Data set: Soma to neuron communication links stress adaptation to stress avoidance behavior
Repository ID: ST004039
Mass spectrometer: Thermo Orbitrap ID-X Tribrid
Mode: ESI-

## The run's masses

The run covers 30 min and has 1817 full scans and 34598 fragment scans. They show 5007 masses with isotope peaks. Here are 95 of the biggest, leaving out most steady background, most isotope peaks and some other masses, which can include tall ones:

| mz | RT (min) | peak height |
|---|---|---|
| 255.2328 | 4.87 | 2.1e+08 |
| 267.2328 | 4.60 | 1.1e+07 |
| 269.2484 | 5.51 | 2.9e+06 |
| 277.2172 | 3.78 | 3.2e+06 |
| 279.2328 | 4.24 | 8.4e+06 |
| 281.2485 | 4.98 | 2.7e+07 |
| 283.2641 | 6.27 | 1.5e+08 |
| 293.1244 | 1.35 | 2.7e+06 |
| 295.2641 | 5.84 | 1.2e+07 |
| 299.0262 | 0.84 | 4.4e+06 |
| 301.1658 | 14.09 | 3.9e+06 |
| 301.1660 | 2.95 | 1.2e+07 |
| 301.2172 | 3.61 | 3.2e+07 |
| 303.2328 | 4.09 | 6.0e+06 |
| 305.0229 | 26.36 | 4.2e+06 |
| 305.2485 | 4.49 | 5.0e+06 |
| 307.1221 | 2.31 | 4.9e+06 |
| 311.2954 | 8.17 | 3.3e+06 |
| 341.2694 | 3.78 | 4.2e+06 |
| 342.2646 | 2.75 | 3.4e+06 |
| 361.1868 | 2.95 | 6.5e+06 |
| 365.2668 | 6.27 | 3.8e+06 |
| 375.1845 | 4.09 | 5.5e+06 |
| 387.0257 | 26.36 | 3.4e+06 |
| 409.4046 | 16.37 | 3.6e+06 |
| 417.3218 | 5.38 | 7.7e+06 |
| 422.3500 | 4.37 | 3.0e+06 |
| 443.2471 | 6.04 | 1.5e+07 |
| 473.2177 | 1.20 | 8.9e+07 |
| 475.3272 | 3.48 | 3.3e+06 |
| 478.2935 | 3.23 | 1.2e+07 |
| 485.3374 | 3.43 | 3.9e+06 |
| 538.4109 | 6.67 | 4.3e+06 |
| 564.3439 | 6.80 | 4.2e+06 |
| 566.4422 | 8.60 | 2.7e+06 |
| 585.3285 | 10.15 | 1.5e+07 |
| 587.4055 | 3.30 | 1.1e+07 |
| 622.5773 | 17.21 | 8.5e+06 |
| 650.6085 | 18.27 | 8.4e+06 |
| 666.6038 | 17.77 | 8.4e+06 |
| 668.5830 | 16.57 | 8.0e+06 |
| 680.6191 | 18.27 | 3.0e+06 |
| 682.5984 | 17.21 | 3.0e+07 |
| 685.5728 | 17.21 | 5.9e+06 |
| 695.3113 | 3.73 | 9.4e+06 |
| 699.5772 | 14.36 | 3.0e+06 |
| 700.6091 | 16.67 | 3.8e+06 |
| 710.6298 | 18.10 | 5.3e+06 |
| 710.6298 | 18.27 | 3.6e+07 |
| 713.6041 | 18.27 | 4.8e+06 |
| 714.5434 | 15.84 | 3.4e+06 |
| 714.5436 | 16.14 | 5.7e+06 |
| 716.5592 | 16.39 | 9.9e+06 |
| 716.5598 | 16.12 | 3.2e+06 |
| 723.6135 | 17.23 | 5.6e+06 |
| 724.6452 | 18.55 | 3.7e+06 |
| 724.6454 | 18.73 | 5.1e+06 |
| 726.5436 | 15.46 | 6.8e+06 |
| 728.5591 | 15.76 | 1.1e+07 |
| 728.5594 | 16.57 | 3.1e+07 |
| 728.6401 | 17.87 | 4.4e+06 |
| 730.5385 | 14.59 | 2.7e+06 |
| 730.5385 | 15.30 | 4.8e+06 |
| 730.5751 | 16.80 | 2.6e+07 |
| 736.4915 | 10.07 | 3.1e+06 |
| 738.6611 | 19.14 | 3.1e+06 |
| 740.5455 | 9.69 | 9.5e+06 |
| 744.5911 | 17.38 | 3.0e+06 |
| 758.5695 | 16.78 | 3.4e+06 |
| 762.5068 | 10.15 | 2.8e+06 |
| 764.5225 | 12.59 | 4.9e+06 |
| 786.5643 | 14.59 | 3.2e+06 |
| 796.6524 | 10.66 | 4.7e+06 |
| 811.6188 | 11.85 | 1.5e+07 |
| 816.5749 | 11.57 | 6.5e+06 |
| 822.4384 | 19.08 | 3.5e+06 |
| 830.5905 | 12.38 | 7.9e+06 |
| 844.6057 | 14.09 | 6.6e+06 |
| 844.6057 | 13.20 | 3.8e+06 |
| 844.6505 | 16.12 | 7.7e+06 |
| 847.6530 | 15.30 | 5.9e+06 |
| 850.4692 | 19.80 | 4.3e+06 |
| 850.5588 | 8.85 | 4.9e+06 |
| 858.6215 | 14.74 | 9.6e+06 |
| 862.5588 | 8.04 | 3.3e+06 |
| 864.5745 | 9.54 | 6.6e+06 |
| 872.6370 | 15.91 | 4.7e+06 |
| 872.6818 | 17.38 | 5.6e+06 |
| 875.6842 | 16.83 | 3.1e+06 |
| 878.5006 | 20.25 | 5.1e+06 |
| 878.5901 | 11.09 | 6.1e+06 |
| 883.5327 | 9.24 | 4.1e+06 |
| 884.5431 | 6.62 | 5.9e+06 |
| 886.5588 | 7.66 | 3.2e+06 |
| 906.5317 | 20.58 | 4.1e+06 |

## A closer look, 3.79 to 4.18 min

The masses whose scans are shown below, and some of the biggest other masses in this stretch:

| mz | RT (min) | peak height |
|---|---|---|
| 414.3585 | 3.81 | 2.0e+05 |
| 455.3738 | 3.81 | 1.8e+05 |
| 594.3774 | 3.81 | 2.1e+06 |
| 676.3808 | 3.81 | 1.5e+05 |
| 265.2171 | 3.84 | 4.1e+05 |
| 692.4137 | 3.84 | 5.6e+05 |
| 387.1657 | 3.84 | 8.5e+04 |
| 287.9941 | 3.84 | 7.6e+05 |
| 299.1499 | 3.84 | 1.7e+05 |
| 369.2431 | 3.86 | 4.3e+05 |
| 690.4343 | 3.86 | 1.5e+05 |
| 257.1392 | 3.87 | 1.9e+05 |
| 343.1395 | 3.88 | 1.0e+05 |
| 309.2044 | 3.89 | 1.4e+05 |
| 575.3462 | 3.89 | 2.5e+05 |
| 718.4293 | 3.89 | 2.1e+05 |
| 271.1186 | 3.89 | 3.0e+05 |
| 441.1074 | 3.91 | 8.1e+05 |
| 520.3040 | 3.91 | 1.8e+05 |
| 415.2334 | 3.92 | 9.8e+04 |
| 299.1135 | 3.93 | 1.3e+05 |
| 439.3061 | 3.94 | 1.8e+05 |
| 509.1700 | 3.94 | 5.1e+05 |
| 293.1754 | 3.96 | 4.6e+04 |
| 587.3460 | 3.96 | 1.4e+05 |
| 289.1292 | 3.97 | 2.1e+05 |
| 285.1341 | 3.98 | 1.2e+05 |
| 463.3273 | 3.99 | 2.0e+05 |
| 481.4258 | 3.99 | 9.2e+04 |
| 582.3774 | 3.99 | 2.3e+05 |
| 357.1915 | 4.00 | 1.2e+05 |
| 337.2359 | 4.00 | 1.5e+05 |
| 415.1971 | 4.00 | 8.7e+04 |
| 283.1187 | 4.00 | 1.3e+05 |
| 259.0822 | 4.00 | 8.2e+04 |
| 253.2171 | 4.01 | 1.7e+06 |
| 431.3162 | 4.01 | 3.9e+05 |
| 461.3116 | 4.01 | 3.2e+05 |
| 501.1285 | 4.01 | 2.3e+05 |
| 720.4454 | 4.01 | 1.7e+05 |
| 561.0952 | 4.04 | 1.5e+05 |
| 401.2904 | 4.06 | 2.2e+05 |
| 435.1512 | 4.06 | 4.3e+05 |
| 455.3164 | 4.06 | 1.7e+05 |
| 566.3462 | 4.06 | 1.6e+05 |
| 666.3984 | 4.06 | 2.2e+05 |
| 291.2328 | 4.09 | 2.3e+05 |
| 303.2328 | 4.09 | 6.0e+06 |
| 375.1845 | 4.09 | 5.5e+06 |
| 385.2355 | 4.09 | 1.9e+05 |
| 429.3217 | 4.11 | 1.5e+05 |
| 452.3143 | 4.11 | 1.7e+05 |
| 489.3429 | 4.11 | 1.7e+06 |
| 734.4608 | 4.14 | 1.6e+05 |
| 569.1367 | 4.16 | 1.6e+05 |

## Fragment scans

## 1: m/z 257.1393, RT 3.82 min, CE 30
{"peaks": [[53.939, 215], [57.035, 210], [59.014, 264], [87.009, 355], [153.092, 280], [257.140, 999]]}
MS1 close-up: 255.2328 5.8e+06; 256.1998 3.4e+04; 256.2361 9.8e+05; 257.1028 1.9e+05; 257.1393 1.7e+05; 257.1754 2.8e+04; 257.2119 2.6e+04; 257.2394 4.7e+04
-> Tentative composition C13H21O5-. Confidence 0.85. The spectrum may be mixed.
Peak formulas, by exact mass:
- m/z 257.140 precursor
- m/z 153.092 C9H13O2-
- m/z 87.009 C3H3O3-
- m/z 59.014 C2H3O2-
- m/z 57.035 C3H5O-

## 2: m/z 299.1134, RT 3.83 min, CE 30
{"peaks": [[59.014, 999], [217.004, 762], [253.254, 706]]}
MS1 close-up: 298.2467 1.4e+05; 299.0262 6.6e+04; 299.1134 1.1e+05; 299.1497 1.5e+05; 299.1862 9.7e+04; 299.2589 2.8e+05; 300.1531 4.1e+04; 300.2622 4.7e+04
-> Tentative composition C14H19O7-. This scan alone may not settle the call. The spectrum may be mixed.

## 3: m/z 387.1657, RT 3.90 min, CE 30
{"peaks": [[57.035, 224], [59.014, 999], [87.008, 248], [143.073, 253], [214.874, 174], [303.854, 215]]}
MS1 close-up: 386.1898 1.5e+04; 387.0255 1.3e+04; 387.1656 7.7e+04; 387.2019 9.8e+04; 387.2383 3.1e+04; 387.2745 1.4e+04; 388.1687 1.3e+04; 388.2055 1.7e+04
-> Ion formula C18H27O9-; adduct and structure open. Confidence 0.99.
Peak formulas, by exact mass:
- m/z 87.008 C3H3O3-
- m/z 59.014 C2H3O2-
- m/z 57.035 C3H5O-

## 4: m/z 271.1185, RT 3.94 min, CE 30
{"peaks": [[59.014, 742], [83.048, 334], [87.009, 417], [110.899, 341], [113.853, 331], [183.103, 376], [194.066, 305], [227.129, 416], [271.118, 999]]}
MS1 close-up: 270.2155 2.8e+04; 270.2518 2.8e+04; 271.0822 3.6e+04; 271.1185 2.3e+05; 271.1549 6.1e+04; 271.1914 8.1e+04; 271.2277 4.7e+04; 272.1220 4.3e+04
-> Ion formula C13H19O6-; adduct and structure open. Confidence 0.99.
Peak formulas, by exact mass:
- m/z 271.118 precursor
- m/z 227.129 C12H19O4- (CO2 lost)
- m/z 183.103 C10H15O3- (C3H4O3 lost)
- m/z 87.009 C3H3O3-
- m/z 59.014 C2H3O2-

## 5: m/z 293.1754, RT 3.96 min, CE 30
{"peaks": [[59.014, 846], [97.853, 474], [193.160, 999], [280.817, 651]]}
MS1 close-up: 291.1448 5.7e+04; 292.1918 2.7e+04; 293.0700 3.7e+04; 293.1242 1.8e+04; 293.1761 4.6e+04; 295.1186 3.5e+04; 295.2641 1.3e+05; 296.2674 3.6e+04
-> Ion formula C17H25O4-; adduct and structure open. Confidence 0.98.
Peak formulas, by exact mass:
- m/z 193.160 C13H21O-
- m/z 59.014 C2H3O2-

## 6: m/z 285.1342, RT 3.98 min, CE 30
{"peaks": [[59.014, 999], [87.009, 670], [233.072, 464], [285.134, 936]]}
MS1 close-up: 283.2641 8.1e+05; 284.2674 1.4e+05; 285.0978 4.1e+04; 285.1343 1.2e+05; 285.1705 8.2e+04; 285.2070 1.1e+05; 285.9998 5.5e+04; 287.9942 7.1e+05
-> Tentative composition C14H21O6-. Confidence 0.80. The spectrum may be mixed.
Peak formulas, by exact mass:
- m/z 285.134 precursor
- m/z 87.009 C3H3O3-
- m/z 59.014 C2H3O2-
Possible structures for C14H22O6 [M-H]- (probability):
- 2-(3,7-dimethylocta-2,6-dienoxy)-3-hydroxybutanedioic acid, CC(C)=CCCC(C)=CCOC(C(=O)O)C(O)C(=O)O: 26%
- other: 74%

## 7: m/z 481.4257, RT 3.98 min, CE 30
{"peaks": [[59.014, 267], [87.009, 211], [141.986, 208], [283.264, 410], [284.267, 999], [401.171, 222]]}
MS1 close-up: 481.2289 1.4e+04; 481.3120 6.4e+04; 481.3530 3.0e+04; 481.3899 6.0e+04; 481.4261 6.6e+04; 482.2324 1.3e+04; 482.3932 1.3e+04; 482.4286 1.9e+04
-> No formula scored well. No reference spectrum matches. The spectrum may be mixed.

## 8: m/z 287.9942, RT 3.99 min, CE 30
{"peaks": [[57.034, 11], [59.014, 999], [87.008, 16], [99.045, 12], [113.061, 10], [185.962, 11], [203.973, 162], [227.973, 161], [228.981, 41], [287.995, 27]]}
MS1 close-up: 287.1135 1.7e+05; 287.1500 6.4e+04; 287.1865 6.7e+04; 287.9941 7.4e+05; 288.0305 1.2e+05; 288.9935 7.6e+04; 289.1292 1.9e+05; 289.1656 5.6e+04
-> Precursor loses C2H4O2 to 227.973. Ranked ion formulas (unconfirmed): C8H8N3O5P2- 0.65; C6H11NO8PS- 0.18. Top candidate: [M-H]- of C8H9N3O5P2. Assuming C8H8N3O5P2-: peaks explained: 227.973 C6H4N3O3P2-, 203.973 C4H4N3O3P2-, 59.014 C2H3O2-. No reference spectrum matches.

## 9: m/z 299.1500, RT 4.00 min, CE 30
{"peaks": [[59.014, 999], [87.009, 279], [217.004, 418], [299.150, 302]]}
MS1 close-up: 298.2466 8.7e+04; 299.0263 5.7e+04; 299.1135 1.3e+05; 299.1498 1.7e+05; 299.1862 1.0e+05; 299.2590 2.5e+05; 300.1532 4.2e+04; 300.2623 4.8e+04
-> Tentative composition C15H23O6-. Another ion of the same compound would help confirm this. Confidence 0.78. The spectrum may be mixed.
Peak formulas, by exact mass:
- m/z 299.150 precursor
- m/z 87.009 C3H3O3-
- m/z 59.014 C2H3O2-

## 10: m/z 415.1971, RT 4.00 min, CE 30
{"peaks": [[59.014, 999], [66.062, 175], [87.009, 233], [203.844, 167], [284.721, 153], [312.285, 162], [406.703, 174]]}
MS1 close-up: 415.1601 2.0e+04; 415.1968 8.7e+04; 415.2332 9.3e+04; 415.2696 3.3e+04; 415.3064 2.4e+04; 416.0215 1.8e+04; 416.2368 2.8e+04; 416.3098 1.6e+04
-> Tentative composition C20H31O9-. This scan alone may not settle the call. Confidence 0.89. The spectrum may be mixed.
Peak formulas, by exact mass:
- m/z 87.009 C3H3O3-
- m/z 59.014 C2H3O2-

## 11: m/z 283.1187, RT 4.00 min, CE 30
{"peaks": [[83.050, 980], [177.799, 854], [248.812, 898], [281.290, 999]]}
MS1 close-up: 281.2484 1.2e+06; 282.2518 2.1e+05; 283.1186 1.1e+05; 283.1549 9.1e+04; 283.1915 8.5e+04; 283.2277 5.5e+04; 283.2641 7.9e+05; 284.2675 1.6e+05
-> Tentative composition C14H19O6-. This scan alone may not settle the call. The spectrum may be mixed.

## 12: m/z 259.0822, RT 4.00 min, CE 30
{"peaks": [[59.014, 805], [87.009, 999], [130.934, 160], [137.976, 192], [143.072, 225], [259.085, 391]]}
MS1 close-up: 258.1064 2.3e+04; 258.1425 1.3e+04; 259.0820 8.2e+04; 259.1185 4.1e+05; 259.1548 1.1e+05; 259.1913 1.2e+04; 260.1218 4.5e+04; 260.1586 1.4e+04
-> Ion C11H15O7-, likely [M-H]- of C11H16O7; structure open. Confidence 0.70. The spectrum may be mixed.
Peak formulas, by exact mass:
- m/z 259.085 precursor
- m/z 143.072 C7H11O3-
- m/z 87.009 C3H3O3-
- m/z 59.014 C2H3O2-
Possible structures for C11H16O7 [M-H]- (probability):
- CC(=O)C1(O)OC(C)C(O)(C(C)=O)C1(O)C(C)=O: 9%
- CC(=O)OC1C(C)OC(O)(C(C)=O)C1(O)C(C)=O: 5%
- other: 86%

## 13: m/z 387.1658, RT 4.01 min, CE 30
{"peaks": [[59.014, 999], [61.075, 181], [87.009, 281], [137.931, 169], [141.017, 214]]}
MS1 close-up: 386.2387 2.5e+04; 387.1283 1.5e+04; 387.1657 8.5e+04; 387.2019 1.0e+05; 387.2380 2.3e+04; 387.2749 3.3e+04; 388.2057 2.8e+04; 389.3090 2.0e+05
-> Tentative composition C18H27O9-. This scan alone may not settle the call. Confidence 0.87. The spectrum may be mixed.
Peak formulas, by exact mass:
- m/z 87.009 C3H3O3-
- m/z 59.014 C2H3O2-

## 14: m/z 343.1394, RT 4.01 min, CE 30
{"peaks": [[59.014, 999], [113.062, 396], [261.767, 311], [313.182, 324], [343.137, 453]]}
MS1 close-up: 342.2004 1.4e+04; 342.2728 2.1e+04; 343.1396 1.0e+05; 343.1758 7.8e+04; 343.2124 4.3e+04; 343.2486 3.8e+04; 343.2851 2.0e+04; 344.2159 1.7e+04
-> Tentative composition C16H23O8-. Confidence 0.86. The spectrum may be mixed.
Peak formulas, by exact mass:
- m/z 343.137 precursor
- m/z 113.062 C6H9O2-
- m/z 59.014 C2H3O2-

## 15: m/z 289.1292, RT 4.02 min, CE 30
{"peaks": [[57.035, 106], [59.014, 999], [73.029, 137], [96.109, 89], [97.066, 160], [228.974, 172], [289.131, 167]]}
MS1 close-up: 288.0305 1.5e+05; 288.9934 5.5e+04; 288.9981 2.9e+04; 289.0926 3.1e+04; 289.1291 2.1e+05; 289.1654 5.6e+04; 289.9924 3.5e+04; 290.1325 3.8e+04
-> Tentative composition C13H21O7-. Confidence 0.77.
Peak formulas, by exact mass:
- m/z 289.131 precursor
- m/z 97.066 C6H9O-
- m/z 73.029 C3H5O2-
- m/z 59.014 C2H3O2-
- m/z 57.035 C3H5O-

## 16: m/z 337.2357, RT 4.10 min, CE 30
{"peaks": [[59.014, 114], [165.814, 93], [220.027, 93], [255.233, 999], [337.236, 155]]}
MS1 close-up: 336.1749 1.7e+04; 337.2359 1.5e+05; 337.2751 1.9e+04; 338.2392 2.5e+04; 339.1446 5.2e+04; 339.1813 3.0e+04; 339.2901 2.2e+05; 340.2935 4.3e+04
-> Tentative composition C18H34NaO4-. Another ion of the same compound would help confirm this. Confidence 0.81.
Peak formulas, by exact mass:
- m/z 337.236 precursor
- m/z 255.233 C16H31O2- (C2H3NaO2 lost)
- m/z 59.014 C2H3O2-

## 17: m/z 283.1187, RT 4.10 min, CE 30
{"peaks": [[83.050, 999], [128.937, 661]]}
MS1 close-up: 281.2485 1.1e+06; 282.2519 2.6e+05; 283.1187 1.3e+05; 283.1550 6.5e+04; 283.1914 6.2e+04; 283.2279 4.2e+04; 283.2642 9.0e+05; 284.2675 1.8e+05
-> Ion formula C14H19O6-; adduct and structure open. This scan alone may not settle the call. Confidence 0.94. The spectrum may be mixed.
Peak formulas, by exact mass:
- m/z 83.050 C5H7O-

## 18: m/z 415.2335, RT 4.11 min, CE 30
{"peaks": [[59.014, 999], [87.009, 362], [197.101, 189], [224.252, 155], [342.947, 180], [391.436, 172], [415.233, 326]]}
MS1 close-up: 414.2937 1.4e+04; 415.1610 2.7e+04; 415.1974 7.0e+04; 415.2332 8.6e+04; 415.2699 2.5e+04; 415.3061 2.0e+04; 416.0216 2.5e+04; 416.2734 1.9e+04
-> Ion formula C21H35O8-; adduct and structure open. This scan alone may not settle the call. Confidence 0.97. The spectrum may be mixed.
Peak formulas, by exact mass:
- m/z 415.233 precursor
- m/z 87.009 C3H3O3-
- m/z 59.014 C2H3O2-
Possible structures for C20H34O6 [M+HCOO]- (probability):
- Platenolide II, CCC1CC(C)C(O)C=CC=CCC(C)OC(=O)CC(O)C(OC)C1O: 16%
- other: 84%

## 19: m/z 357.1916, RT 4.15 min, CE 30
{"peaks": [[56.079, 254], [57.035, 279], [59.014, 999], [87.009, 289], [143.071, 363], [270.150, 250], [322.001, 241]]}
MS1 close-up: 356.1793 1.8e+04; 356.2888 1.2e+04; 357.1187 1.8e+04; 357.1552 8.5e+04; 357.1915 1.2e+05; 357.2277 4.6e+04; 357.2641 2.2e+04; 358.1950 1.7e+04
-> Ion formula C18H29O7-; adduct and structure open. Confidence 0.94.
Peak formulas, by exact mass:
- m/z 143.071 C7H11O3-
- m/z 87.009 C3H3O3-
- m/z 59.014 C2H3O2-
- m/z 57.035 C3H5O-

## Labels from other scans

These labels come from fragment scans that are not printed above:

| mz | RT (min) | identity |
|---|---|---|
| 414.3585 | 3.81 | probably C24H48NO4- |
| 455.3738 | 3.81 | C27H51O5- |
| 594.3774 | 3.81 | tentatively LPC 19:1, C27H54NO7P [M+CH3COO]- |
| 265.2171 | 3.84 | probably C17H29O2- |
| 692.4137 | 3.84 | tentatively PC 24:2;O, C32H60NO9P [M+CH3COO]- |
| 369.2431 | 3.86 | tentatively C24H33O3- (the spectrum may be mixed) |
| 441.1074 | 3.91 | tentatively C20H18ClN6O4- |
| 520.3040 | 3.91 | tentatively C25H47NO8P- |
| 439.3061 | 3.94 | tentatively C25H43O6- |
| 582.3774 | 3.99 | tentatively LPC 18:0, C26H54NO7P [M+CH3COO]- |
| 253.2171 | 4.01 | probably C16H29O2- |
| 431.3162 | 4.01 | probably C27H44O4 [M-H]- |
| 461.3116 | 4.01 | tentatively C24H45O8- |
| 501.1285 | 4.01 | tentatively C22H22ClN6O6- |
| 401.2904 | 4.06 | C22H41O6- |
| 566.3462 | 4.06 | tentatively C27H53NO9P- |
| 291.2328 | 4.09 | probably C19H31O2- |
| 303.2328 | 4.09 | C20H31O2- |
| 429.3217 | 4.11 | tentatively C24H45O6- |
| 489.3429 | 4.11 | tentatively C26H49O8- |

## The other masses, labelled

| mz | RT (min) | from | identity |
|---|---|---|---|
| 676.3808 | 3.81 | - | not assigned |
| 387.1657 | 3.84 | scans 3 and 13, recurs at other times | C18H27O9- (perhaps background, or a peak's tail) |
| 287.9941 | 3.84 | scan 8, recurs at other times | not assigned (perhaps background, or a peak's tail) |
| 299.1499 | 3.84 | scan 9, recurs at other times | tentatively C15H23O6- (the spectrum may be mixed) (perhaps background, or a peak's tail) |
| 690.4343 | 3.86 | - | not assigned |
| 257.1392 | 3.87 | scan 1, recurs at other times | tentatively C13H21O5- (the spectrum may be mixed) (perhaps background, or a peak's tail) |
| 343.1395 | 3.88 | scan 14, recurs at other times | tentatively C16H23O8- (the spectrum may be mixed) (perhaps background, or a peak's tail) |
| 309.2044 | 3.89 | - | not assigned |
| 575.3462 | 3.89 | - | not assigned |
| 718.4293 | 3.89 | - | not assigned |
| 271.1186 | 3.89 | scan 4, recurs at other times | C13H19O6- (perhaps background, or a peak's tail) |
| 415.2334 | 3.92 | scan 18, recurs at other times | probably C21H35O8- (the spectrum may be mixed) (perhaps background, or a peak's tail) |
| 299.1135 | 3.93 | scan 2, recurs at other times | tentatively C14H19O7- (the spectrum may be mixed) (perhaps background, or a peak's tail) |
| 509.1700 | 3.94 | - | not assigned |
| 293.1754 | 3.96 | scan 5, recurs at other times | C17H25O4- (perhaps background, or a peak's tail) |
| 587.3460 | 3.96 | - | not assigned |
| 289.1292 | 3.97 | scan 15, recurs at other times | tentatively C13H21O7- (perhaps background, or a peak's tail) |
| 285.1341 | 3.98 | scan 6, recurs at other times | tentatively C14H21O6- (the spectrum may be mixed) (perhaps background, or a peak's tail) |
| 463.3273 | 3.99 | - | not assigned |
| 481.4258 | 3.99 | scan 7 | not assigned |
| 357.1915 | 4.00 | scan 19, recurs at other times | C18H29O7- (perhaps background, or a peak's tail) |
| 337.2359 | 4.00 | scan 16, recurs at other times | tentatively C18H34NaO4- (perhaps background, or a peak's tail) |
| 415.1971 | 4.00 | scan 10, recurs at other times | tentatively C20H31O9- (the spectrum may be mixed) (perhaps background, or a peak's tail) |
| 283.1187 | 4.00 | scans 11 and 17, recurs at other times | tentatively C14H19O6- (the spectrum may be mixed) (perhaps background, or a peak's tail) |
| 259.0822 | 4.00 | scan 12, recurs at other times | probably C11H16O7 [M-H]- (the spectrum may be mixed) (perhaps background, or a peak's tail) |
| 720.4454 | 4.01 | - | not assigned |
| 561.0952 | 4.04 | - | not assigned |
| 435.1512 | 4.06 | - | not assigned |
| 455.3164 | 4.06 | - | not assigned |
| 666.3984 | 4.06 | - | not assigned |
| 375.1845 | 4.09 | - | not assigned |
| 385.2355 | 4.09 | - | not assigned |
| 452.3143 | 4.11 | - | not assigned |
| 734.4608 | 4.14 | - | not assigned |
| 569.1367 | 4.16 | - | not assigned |